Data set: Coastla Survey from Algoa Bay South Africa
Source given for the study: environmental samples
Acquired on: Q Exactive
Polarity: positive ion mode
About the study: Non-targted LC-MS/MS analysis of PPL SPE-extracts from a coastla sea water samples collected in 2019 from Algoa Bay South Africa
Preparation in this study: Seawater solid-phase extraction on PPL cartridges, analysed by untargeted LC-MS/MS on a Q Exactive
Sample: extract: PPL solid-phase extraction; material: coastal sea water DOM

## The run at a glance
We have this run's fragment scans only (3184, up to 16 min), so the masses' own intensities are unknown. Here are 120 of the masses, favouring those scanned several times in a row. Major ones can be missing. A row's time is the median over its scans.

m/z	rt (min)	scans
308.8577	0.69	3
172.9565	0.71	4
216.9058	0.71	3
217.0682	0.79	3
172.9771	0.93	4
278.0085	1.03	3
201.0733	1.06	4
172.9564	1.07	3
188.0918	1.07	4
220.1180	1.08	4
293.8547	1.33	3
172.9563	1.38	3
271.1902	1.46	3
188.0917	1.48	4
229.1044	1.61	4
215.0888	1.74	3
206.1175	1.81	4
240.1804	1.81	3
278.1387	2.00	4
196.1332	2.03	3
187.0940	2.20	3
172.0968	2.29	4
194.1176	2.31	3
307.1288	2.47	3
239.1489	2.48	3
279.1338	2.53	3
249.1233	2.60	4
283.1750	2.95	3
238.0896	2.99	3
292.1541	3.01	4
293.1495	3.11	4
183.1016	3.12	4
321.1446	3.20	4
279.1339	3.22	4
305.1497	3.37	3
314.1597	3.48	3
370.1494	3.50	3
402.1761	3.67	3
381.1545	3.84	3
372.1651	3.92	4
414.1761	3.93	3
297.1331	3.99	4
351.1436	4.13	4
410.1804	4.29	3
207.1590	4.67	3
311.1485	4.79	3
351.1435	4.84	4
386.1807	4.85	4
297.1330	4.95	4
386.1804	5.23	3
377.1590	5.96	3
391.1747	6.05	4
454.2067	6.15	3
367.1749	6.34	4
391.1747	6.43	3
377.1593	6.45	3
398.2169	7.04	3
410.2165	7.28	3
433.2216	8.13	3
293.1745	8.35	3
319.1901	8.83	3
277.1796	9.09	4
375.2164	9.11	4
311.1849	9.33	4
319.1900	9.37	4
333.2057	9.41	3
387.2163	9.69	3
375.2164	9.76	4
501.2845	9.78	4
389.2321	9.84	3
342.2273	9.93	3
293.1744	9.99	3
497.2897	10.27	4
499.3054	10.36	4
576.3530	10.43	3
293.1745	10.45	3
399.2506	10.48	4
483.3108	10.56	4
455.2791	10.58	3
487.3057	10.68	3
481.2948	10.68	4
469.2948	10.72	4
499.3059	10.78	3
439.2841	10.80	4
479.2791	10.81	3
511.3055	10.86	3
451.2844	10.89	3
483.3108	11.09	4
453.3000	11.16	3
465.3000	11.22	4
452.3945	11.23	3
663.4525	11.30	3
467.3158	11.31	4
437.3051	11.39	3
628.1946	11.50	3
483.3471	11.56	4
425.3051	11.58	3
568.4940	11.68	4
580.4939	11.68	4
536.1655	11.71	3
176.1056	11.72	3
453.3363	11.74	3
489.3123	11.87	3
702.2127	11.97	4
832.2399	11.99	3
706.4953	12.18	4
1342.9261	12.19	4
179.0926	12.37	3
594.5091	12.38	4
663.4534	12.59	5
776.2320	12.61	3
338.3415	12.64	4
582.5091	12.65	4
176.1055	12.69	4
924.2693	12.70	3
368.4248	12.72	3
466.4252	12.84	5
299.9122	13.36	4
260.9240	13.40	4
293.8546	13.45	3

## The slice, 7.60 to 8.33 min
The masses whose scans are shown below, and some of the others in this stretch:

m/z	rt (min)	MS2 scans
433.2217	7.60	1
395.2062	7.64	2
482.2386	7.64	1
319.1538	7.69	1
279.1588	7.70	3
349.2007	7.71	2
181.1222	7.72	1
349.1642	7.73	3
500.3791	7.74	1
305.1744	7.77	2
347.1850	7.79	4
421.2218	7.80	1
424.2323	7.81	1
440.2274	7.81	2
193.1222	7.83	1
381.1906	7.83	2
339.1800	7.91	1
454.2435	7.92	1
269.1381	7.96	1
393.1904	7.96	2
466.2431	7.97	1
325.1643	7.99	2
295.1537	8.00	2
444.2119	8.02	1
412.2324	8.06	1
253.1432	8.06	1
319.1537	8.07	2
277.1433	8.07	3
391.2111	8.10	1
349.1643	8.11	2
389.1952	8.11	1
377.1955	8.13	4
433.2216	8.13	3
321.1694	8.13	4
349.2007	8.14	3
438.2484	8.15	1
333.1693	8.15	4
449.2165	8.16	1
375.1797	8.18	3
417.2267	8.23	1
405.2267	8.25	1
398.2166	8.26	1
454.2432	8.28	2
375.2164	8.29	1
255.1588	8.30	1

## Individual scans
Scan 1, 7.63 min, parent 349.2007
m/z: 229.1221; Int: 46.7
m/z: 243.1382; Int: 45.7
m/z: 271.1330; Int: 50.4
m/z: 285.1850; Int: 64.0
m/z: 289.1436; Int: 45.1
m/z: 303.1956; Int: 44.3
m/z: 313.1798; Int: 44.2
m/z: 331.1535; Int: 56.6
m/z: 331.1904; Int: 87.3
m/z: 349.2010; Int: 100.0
Ion C20H29O5+, likely [M+H]+ of C20H28O5; structure open.
Peaks:
229.1221 C15H17O2+
243.1382 C16H19O2+
271.1330 C17H19O3+
285.1850 C19H25O2+ (CH2O2 + H2O lost)
289.1436 C17H21O4+ (C3H8O lost)
303.1956 C19H27O3+ (CH2O2 lost)
313.1798 C20H25O3+ (2 H2O lost)
331.1904 C20H27O4+ (H2O lost)
349.2010 precursor

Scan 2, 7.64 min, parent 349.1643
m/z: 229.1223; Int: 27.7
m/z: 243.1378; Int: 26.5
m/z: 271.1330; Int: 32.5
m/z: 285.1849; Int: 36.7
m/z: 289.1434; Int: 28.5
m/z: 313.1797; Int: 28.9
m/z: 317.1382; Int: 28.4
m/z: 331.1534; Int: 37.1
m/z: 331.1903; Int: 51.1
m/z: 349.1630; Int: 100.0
The ion is C19H25O6+.
Peaks:
229.1223 C15H17O2+
243.1378 C16H19O2+
271.1330 C17H19O3+ (C2H6O3 lost)
289.1434 C17H21O4+ (C2H4O2 lost)
317.1382 C18H21O5+ (CH4O lost)
349.1630 precursor

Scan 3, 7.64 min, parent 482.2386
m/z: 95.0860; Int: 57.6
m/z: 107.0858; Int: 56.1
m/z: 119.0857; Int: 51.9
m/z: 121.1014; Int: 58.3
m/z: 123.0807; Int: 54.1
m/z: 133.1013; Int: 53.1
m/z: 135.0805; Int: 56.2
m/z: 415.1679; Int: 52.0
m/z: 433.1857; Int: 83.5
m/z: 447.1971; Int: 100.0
Ion C24H36NO9+, likely [M+NH4]+ of C24H32O9; structure open. This scan alone may not settle the call.
Peaks:
95.0860 C7H11+
107.0858 C8H11+
119.0857 C9H11+
433.1857 C23H29O8+

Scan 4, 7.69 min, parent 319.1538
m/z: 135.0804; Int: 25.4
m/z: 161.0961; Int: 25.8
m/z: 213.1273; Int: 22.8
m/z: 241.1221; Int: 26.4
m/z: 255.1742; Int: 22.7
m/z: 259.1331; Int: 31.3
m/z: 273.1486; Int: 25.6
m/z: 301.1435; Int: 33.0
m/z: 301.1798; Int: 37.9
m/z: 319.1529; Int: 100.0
The ion is C18H23O5+.
Peaks:
213.1273 C15H17O+
241.1221 C16H17O2+ (C2H6O3 lost)
259.1331 C16H19O3+ (C2H4O2 lost)
273.1486 C17H21O3+ (CH2O2 lost)
301.1435 C18H21O4+ (H2O lost)
319.1529 precursor

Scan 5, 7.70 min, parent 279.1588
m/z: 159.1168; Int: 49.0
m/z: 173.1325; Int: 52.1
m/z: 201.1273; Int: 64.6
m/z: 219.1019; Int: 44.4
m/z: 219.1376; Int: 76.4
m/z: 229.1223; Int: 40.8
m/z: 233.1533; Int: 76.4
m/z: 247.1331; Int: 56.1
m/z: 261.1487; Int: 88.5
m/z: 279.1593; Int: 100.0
Ion C16H23O4+, likely [M+H]+ of C16H22O4; structure open.
Peaks:
173.1325 C13H17+
201.1273 C14H17O+ (C2H6O3 lost)
219.1019 C13H15O3+ (C3H8O lost)
219.1376 C14H19O2+ (C2H4O2 lost)
229.1223 C15H17O2+
233.1533 C15H21O2+ (CH2O2 lost)
247.1331 C15H19O3+ (CH4O lost)
261.1487 C16H21O3+ (H2O lost)
279.1593 precursor

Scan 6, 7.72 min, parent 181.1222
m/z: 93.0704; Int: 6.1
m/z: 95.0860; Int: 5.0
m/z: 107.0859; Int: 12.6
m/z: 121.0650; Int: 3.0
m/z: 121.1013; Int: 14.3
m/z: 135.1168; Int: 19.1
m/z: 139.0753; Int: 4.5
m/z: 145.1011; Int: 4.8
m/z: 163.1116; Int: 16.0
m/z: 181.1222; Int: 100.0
[M+H]+, C11H16O2, CC1(C)CCCC2(C)OC(=O)C=C12, Dihydroactinidiolide [level 2].
Peaks:
93.0704 C7H9+ (C4H8O2 lost)
95.0860 C7H11+ (C4H6O2 lost)
107.0859 C8H11+ (C3H6O2 lost)
121.0650 C8H9O+ (C3H8O lost)
135.1168 C10H15+ (CH2O2 lost)
139.0753 C8H11O2+ (C3H6 lost)
163.1116 C11H15O+ (H2O lost)
181.1222 precursor

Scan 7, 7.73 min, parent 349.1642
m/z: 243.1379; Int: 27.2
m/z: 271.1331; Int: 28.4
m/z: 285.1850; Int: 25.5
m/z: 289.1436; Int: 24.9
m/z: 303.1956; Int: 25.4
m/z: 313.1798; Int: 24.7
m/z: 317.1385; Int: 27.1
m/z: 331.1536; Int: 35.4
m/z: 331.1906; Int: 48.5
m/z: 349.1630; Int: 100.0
The ion is C19H25O6+.
Peaks:
243.1379 C16H19O2+
271.1331 C17H19O3+ (C2H6O3 lost)
289.1436 C17H21O4+ (C2H4O2 lost)
317.1385 C18H21O5+ (CH4O lost)
331.1536 C19H23O5+ (H2O lost)
349.1630 precursor

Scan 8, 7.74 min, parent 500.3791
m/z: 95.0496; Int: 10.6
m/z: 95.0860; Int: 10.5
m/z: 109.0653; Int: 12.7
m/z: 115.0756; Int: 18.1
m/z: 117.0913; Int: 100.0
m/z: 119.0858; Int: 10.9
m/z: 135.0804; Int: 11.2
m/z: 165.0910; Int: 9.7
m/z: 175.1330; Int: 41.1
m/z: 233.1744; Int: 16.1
[M+NH4]+ of C24H50O9; probably PPG (8), CC(O)COC(C)COC(C)COC(C)COC(C)COC(C)COC(C)COC(C)CO or a near isomer. Class: Organooxygen compounds.
Peaks:
95.0496 C6H7O+
95.0860 C7H11+
109.0653 C7H9O+
115.0756 C6H11O2+
117.0913 C6H13O2+
119.0858 C9H11+
165.0910 C10H13O2+
175.1330 C9H19O3+
233.1744 C12H25O4+
Chance of each structure for C24H50O9 [M+NH4]+:
PPG (8), CC(O)COC(C)COC(C)COC(C)COC(C)COC(C)COC(C)COC(C)CO, p=0.21
other, p=0.79

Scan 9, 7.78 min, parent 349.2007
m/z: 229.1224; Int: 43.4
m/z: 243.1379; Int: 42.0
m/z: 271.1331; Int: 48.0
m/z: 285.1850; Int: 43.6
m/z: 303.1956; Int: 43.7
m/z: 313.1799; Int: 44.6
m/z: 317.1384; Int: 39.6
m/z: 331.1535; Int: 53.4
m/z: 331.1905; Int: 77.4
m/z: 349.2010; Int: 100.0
Ion C20H29O5+, likely [M+H]+ of C20H28O5; structure open.
Peaks:
229.1224 C15H17O2+
243.1379 C16H19O2+
271.1331 C17H19O3+
285.1850 C19H25O2+ (CH2O2 + H2O lost)
303.1956 C19H27O3+ (CH2O2 lost)
313.1799 C20H25O3+ (2 H2O lost)
331.1905 C20H27O4+ (H2O lost)
349.2010 precursor
Chance of each structure for C20H28O5 [M+H]+:
Tricholomalide A, C=C1COC2C3C(=O)CC(C(C)C)C3(C)CC3OC(=O)CC3(C)C12O, p=0.06
CC(C)C12C=C3C(O)CC4C5(C)CCC(OC5=O)C4(C)C3(CC1)OO2, p=0.05
other, p=0.89

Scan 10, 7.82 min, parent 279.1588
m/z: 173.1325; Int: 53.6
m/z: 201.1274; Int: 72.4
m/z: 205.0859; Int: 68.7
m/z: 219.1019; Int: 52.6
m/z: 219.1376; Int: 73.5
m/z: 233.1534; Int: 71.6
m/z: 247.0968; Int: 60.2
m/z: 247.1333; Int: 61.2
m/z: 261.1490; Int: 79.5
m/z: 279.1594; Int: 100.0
The ion is C16H23O4+.
Peaks:
173.1325 C13H17+
201.1274 C14H17O+ (C2H6O3 lost)
205.0859 C12H13O3+ (C4H10O lost)
219.1019 C13H15O3+ (C3H8O lost)
219.1376 C14H19O2+ (C2H4O2 lost)
233.1534 C15H21O2+ (CH2O2 lost)
247.1333 C15H19O3+ (CH4O lost)
261.1490 C16H21O3+ (H2O lost)
279.1594 precursor

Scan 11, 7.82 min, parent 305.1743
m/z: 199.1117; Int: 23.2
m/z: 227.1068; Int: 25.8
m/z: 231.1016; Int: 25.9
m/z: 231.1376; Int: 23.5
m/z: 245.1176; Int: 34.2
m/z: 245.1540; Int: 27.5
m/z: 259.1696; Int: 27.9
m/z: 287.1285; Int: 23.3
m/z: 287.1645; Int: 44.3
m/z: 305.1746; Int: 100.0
The ion is C18H25O4+.
Peaks:
199.1117 C14H15O+
227.1068 C15H15O2+
231.1016 C14H15O3+ (C4H10O lost)
231.1376 C15H19O2+ (C3H6O2 lost)
245.1176 C15H17O3+ (C3H8O lost)
245.1540 C16H21O2+ (C2H4O2 lost)
259.1696 C17H23O2+ (CH2O2 lost)
287.1645 C18H23O3+ (H2O lost)
305.1746 precursor

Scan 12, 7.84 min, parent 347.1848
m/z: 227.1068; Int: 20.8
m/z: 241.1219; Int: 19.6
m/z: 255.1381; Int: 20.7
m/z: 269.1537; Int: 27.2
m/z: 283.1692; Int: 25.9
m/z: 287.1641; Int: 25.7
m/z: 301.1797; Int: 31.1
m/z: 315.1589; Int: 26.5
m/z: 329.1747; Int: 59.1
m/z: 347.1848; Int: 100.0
The ion is C20H27O5+.
Peaks:
227.1068 C15H15O2+
241.1219 C16H17O2+
255.1381 C17H19O2+ (C3H8O3 lost)
269.1537 C18H21O2+ (C2H6O3 lost)
283.1692 C19H23O2+ (CH2O2 + H2O lost)
287.1641 C18H23O3+ (C2H4O2 lost)
301.1797 C19H25O3+ (CH2O2 lost)
315.1589 C19H23O4+ (CH4O lost)
329.1747 C20H25O4+ (H2O lost)
347.1848 precursor

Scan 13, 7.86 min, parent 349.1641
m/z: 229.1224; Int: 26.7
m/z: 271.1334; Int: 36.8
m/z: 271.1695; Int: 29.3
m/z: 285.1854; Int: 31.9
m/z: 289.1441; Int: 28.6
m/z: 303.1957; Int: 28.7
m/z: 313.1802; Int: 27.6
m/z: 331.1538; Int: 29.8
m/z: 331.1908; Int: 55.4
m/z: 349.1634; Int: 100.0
Ion C19H25O6+, likely [M+H]+ of C19H24O6; structure open.
Peaks:
229.1224 C15H17O2+
271.1334 C17H19O3+ (C2H6O3 lost)
271.1695 C18H23O2+ (CH2O4 lost)
289.1441 C17H21O4+ (C2H4O2 lost)
331.1538 C19H23O5+ (H2O lost)
349.1634 precursor

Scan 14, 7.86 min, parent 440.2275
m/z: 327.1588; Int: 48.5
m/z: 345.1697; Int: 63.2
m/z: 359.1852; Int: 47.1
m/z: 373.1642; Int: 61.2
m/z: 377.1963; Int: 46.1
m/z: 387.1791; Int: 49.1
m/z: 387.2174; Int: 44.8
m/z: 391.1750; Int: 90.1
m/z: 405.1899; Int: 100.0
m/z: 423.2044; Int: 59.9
Ion C22H34NO8+, likely [M+NH4]+ of C22H30O8; structure open.
Peaks:
327.1588 C20H23O4+
345.1697 C20H25O5+
359.1852 C21H27O5+
373.1642 C21H25O6+
377.1963 C21H29O6+ (CH5NO2 lost)
391.1750 C21H27O7+

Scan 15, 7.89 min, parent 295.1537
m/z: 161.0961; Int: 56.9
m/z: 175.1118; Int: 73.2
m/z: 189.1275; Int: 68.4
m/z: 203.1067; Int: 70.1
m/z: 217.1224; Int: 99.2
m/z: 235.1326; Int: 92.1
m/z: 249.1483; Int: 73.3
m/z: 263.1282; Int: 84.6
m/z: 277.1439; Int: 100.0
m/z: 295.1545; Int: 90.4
Ion C16H23O5+, likely [M+H]+ of C16H22O5; structure open. This scan alone may not settle the call.
Peaks:
189.1275 C13H17O+
203.1067 C13H15O2+ (C3H8O3 lost)
217.1224 C14H17O2+ (C2H6O3 lost)
235.1326 C14H19O3+ (C2H4O2 lost)
249.1483 C15H21O3+ (CH2O2 lost)
263.1282 C15H19O4+ (CH4O lost)
277.1439 C16H21O4+ (H2O lost)
295.1545 precursor

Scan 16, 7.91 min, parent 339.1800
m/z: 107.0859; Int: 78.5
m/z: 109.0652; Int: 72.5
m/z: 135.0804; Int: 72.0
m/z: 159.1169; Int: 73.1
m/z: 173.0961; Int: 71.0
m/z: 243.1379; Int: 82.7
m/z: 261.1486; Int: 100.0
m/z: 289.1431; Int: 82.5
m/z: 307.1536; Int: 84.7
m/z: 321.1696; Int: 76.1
Ion C18H27O6+, likely [M+H]+ of C18H26O6; structure open.
Peaks:
107.0859 C8H11+
109.0652 C7H9O+
243.1379 C16H19O2+
261.1486 C16H21O3+ (C2H6O3 lost)
289.1431 C17H21O4+
307.1536 C17H23O5+ (CH4O lost)
321.1696 C18H25O5+ (H2O lost)

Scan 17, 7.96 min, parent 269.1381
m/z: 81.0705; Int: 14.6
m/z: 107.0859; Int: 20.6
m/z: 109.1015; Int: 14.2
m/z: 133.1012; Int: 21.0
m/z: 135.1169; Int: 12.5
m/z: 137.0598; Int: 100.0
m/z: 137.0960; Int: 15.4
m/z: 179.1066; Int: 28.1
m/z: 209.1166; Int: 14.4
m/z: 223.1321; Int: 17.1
The ion is C14H21O5+.
Peaks:
81.0705 C6H9+
107.0859 C8H11+
109.1015 C8H13+
135.1169 C10H15+
137.0598 C8H9O2+
137.0960 C9H13O+
179.1066 C11H15O2+ (C3H6O3 lost)
209.1166 C12H17O3+ (C2H4O2 lost)

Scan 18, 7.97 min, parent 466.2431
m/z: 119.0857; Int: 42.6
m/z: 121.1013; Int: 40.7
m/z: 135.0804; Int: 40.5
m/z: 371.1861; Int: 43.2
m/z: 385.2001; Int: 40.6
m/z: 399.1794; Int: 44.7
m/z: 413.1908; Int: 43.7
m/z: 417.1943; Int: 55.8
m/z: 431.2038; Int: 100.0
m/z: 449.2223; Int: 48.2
Ion C24H36NO8+, likely [M+NH4]+ of C24H32O8; structure open.
Peaks:
119.0857 C9H11+
371.1861 C22H27O5+

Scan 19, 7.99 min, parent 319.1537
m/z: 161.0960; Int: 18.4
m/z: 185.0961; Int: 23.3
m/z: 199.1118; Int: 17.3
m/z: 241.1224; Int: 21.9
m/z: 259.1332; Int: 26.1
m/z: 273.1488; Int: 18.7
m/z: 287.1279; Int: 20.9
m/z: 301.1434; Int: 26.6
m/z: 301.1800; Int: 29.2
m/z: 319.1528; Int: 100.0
The ion is C18H23O5+.
Peaks:
185.0961 C13H13O+
199.1118 C14H15O+
241.1224 C16H17O2+ (C2H6O3 lost)
259.1332 C16H19O3+ (C2H4O2 lost)
273.1488 C17H21O3+ (CH2O2 lost)
287.1279 C17H19O4+ (CH4O lost)
301.1434 C18H21O4+ (H2O lost)
319.1528 precursor

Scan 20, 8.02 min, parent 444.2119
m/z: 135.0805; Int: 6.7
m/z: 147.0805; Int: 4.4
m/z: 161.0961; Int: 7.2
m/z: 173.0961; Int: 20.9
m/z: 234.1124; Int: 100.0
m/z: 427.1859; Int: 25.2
Likely CC(C)(c1ccc(OCC2CNC(=O)O2)cc1)c1ccc(OCC2CNC(=O)O2)cc1 (C23H26N2O6, [M+NH4]+). Class: Benzene and substituted derivatives.
Peaks:
147.0805 C10H11O+
234.1124 C13H16NO3+ (*C(C)(C)c1ccc(OCC2CNC(=O)O2)cc1)
427.1859 C23H27N2O6+ (NH3 lost)
Chance of each structure for C23H26N2O6 [M+NH4]+:
CC(C)(c1ccc(OCC2CNC(=O)O2)cc1)c1ccc(OCC2CNC(=O)O2)cc1, p=0.73
other, p=0.27

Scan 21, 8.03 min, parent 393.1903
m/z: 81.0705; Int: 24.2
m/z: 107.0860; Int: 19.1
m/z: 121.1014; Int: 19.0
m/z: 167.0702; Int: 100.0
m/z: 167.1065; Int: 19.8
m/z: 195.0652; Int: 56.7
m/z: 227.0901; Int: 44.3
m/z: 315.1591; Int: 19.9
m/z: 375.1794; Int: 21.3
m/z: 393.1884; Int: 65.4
Low-mass fragments fit 107.0860 C8H11+, 81.0705 C6H9+.

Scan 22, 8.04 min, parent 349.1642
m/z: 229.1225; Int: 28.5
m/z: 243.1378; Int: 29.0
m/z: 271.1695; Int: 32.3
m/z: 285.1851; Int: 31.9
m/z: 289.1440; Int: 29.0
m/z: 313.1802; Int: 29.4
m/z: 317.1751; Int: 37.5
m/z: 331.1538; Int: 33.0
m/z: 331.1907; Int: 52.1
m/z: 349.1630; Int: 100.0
The ion is C19H25O6+.
Peaks:
229.1225 C15H17O2+
243.1378 C16H19O2+
271.1695 C18H23O2+ (CH2O4 lost)
289.1440 C17H21O4+ (C2H4O2 lost)
331.1538 C19H23O5+ (H2O lost)
349.1630 precursor
Chance of each structure for C19H24O6 [M+H]+:
COC(=O)C1C2C3(CCC(O)C2(C)C(=O)O3)C2CCC3CC12CC3=O, p=0.08
Eurycomalactone, CC1=CC(=O)C(O)C2(C)C1CC(=O)C1(C)C3C(=O)OC(C3C)C(O)C12, p=0.03
other, p=0.89

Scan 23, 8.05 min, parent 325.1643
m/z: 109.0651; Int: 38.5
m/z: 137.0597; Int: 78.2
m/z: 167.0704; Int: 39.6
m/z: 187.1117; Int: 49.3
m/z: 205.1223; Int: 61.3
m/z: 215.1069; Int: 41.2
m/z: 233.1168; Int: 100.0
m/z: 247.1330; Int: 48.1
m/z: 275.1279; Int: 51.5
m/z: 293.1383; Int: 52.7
Ion C17H25O6+, likely [M+H]+ of C17H24O6; structure open.
Peaks:
109.0651 C7H9O+
137.0597 C8H9O2+
167.0704 C9H11O3+
205.1223 C13H17O2+
215.1069 C14H15O2+
233.1168 C14H17O3+ (C3H8O3 lost)
247.1330 C15H19O3+ (C2H6O3 lost)
275.1279 C16H19O4+
293.1383 C16H21O5+ (CH4O lost)

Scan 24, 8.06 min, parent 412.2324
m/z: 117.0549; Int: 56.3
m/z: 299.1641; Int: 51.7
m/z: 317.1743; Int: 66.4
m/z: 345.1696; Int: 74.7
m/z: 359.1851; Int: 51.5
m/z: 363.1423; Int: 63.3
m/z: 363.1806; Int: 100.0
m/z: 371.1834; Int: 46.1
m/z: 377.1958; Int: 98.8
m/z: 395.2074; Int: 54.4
Ion C21H34NO7+, likely [M+NH4]+ of C21H30O7; structure open.
Peaks:
117.0549 C5H9O3+
299.1641 C19H23O3+
317.1743 C19H25O4+
345.1696 C20H25O5+
359.1851 C21H27O5+ (2 H2O + NH3 lost)
363.1806 C20H27O6+
377.1958 C21H29O6+ (H2O + NH3 lost)
395.2074 C21H31O7+ (NH3 lost)

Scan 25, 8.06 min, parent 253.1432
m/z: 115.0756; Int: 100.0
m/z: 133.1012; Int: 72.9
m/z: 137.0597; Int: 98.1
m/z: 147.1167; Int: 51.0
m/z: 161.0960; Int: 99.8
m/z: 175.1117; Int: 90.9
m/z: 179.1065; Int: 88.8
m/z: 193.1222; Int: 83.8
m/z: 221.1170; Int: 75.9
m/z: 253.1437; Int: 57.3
The ion is C14H21O4+.
Peaks:
115.0756 C6H11O2+
137.0597 C8H9O2+
147.1167 C11H15+
179.1065 C11H15O2+ (C3H6O2 lost)
193.1222 C12H17O2+ (C2H4O2 lost)
221.1170 C13H17O3+ (CH4O lost)
253.1437 precursor

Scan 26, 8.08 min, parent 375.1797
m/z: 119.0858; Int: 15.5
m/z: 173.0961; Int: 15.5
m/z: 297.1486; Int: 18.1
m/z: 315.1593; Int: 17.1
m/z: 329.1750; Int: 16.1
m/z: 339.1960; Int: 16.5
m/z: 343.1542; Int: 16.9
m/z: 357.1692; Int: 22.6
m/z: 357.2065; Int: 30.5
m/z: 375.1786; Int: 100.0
The ion is C21H27O6+.
Peaks:
119.0858 C9H11+
297.1486 C19H21O3+ (C2H6O3 lost)
315.1593 C19H23O4+ (C2H4O2 lost)
329.1750 C20H25O4+ (CH2O2 lost)
343.1542 C20H23O5+ (CH4O lost)
357.1692 C21H25O5+ (H2O lost)
375.1786 precursor

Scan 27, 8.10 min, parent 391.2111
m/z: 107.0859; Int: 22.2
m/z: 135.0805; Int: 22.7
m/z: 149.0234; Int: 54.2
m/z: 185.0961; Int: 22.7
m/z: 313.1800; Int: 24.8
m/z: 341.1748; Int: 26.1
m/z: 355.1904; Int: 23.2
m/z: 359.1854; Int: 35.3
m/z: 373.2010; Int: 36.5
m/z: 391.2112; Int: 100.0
The ion is C22H31O6+.
Peaks:
107.0859 C8H11+
149.0234 C8H5O3+
185.0961 C13H13O+
313.1800 C20H25O3+ (C2H6O3 lost)
341.1748 C21H25O4+
355.1904 C22H27O4+ (2 H2O lost)
359.1854 C21H27O5+ (CH4O lost)
373.2010 C22H29O5+ (H2O lost)
391.2112 precursor

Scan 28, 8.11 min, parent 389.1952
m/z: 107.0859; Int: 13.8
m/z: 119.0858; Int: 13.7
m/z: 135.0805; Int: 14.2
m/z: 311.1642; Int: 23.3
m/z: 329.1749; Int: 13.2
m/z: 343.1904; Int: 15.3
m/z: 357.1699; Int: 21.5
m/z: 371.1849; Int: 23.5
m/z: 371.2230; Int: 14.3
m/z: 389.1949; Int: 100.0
The ion is C22H29O6+.
Peaks:
107.0859 C8H11+
119.0858 C9H11+
311.1642 C20H23O3+ (C2H6O3 lost)
329.1749 C20H25O4+ (C2H4O2 lost)
343.1904 C21H27O4+ (CH2O2 lost)
357.1699 C21H25O5+ (CH4O lost)
371.1849 C22H27O5+ (H2O lost)
389.1949 precursor

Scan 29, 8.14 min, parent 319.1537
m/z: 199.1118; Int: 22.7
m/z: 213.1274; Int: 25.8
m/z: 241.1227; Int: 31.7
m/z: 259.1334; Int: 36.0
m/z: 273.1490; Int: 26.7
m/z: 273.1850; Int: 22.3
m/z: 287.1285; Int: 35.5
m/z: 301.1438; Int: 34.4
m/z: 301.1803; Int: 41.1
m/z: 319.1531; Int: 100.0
The ion is C18H23O5+.
Peaks:
199.1118 C14H15O+
213.1274 C15H17O+
241.1227 C16H17O2+ (C2H6O3 lost)
259.1334 C16H19O3+ (C2H4O2 lost)
273.1490 C17H21O3+ (CH2O2 lost)
287.1285 C17H19O4+ (CH4O lost)
301.1438 C18H21O4+ (H2O lost)
319.1531 precursor

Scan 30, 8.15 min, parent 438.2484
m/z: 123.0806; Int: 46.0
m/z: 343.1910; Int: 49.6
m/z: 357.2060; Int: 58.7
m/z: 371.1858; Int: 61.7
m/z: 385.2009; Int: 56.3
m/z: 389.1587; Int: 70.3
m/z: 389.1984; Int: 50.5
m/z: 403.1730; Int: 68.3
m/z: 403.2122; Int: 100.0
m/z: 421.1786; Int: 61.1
Ion C23H36NO7+, likely [M+NH4]+ of C23H32O7; structure open.
Peaks:
343.1910 C21H27O4+
357.2060 C22H29O4+
371.1858 C22H27O5+
385.2009 C23H29O5+ (2 H2O + NH3 lost)
403.2122 C23H31O6+ (H2O + NH3 lost)

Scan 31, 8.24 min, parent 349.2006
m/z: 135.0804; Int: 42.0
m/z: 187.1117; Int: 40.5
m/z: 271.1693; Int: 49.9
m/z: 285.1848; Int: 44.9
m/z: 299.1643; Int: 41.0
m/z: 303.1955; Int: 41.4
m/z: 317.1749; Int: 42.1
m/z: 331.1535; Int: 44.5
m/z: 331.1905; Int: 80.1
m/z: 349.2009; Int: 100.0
The ion is C20H29O5+.
Peaks:
271.1693 C18H23O2+ (C2H6O3 lost)
285.1848 C19H25O2+ (CH2O2 + H2O lost)
299.1643 C19H23O3+
303.1955 C19H27O3+ (CH2O2 lost)
317.1749 C19H25O4+ (CH4O lost)
331.1905 C20H27O4+ (H2O lost)
349.2009 precursor

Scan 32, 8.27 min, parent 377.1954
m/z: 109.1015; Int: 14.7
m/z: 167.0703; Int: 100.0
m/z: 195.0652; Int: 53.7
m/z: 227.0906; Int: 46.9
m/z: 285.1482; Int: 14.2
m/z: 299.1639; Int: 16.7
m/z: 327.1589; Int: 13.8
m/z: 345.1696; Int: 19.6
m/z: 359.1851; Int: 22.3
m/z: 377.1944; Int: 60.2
The ion is C21H29O6+. Class: Prenol lipids.
Peaks:
109.1015 C8H13+
167.0703 C9H11O3+
195.0652 C10H11O4+
285.1482 C18H21O3+ (C3H8O3 lost)
299.1639 C19H23O3+ (C2H6O3 lost)
327.1589 C20H23O4+
345.1696 C20H25O5+ (CH4O lost)
359.1851 C21H27O5+ (H2O lost)
377.1944 precursor

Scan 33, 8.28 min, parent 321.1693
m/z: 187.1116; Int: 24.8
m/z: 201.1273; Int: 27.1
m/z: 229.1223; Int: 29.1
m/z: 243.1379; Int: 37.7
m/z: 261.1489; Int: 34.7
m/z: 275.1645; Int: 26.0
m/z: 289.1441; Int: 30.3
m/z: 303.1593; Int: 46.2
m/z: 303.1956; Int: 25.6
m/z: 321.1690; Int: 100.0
The ion is C18H25O5+.
Peaks:
201.1273 C14H17O+
229.1223 C15H17O2+ (C3H8O3 lost)
243.1379 C16H19O2+ (C2H6O3 lost)
261.1489 C16H21O3+ (C2H4O2 lost)
275.1645 C17H23O3+ (CH2O2 lost)
289.1441 C17H21O4+ (CH4O lost)
303.1593 C18H23O4+ (H2O lost)
321.1690 precursor

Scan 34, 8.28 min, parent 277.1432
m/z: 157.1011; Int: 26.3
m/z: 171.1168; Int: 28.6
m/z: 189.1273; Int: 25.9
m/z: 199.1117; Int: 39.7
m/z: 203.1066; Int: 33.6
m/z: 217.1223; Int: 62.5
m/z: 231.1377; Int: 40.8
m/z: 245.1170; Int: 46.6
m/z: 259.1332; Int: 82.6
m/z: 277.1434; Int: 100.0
The ion is C16H21O4+.
Peaks:
171.1168 C13H15+
189.1273 C13H17O+ (C3H4O3 lost)
199.1117 C14H15O+ (C2H6O3 lost)
203.1066 C13H15O2+ (C3H6O2 lost)
217.1223 C14H17O2+ (C2H4O2 lost)
231.1377 C15H19O2+ (CH2O2 lost)
245.1170 C15H17O3+ (CH4O lost)
259.1332 C16H19O3+ (H2O lost)
277.1434 precursor

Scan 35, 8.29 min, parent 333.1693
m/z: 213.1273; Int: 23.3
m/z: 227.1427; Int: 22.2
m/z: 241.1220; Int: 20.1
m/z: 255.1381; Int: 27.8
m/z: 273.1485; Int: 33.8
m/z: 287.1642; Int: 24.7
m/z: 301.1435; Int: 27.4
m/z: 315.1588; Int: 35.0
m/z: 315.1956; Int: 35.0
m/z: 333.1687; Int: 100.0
The ion is C19H25O5+.
Peaks:
213.1273 C15H17O+
227.1427 C16H19O+
241.1220 C16H17O2+ (C3H8O3 lost)
255.1381 C17H19O2+ (C2H6O3 lost)
273.1485 C17H21O3+ (C2H4O2 lost)
287.1642 C18H23O3+ (CH2O2 lost)
301.1435 C18H21O4+ (CH4O lost)
315.1588 C19H23O4+ (H2O lost)
333.1687 precursor

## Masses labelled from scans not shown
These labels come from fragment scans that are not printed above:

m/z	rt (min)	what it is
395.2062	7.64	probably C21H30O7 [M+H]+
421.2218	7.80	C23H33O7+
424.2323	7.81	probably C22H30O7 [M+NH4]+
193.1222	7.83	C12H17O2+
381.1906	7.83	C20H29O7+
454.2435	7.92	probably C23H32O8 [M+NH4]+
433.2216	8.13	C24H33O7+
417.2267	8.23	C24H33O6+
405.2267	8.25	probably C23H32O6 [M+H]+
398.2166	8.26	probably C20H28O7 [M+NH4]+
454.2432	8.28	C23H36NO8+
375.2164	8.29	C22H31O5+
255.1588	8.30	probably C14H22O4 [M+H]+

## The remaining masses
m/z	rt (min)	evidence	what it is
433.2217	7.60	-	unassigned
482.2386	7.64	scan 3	probably C24H32O9 [M+NH4]+
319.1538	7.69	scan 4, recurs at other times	C18H23O5+ (perhaps background, or a peak's tail)
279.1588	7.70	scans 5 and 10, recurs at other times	probably C16H22O4 [M+H]+ (perhaps background, or a peak's tail)
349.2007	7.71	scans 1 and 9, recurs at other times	probably C20H28O5 [M+H]+ (perhaps background, or a peak's tail)
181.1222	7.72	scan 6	putatively Dihydroactinidiolide, C11H16O2 [M+H]+
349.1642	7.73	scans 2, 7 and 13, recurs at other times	probably C19H24O6 [M+H]+ (perhaps background, or a peak's tail)
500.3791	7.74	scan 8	likely PPG (8) or an isomer, C24H50O9 [M+NH4]+, usually a lab contaminant
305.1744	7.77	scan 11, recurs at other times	C18H25O4+ (perhaps background, or a peak's tail)
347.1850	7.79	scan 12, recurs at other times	C20H27O5+ (perhaps background, or a peak's tail)
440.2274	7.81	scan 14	probably C22H30O8 [M+NH4]+
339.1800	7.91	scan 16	probably C18H26O6 [M+H]+
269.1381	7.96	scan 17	C14H21O5+
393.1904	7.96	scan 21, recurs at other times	unassigned (perhaps background, or a peak's tail)
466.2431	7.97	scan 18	probably C24H32O8 [M+NH4]+
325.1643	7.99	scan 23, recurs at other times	probably C17H24O6 [M+H]+ (perhaps background, or a peak's tail)
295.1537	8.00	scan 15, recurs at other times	probably C16H22O5 [M+H]+ (perhaps background, or a peak's tail)
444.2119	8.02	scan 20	likely CC(C)(c1ccc(OCC2CNC(=O)O2)cc1)c1ccc(OCC2CNC(=O)O2)cc1, C23H26N2O6 [M+NH4]+, usually a lab contaminant
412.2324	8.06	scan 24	probably C21H30O7 [M+NH4]+
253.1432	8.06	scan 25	C14H21O4+
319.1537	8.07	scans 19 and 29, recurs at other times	C18H23O5+ (perhaps background, or a peak's tail)
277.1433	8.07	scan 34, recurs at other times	C16H21O4+ (perhaps background, or a peak's tail)
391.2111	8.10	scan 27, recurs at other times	C22H31O6+ (perhaps background, or a peak's tail)
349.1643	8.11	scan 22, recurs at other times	C19H25O6+ (perhaps background, or a peak's tail)
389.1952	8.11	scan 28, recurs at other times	C22H29O6+ (perhaps background, or a peak's tail)
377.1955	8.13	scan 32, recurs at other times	C21H29O6+ (perhaps background, or a peak's tail)
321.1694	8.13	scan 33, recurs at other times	C18H25O5+ (perhaps background, or a peak's tail)
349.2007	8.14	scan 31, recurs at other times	C20H29O5+ (perhaps background, or a peak's tail)
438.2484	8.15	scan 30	probably C23H32O7 [M+NH4]+
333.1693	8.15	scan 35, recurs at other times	C19H25O5+ (perhaps background, or a peak's tail)
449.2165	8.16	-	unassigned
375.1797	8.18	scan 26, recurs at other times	C21H27O6+ (perhaps background, or a peak's tail)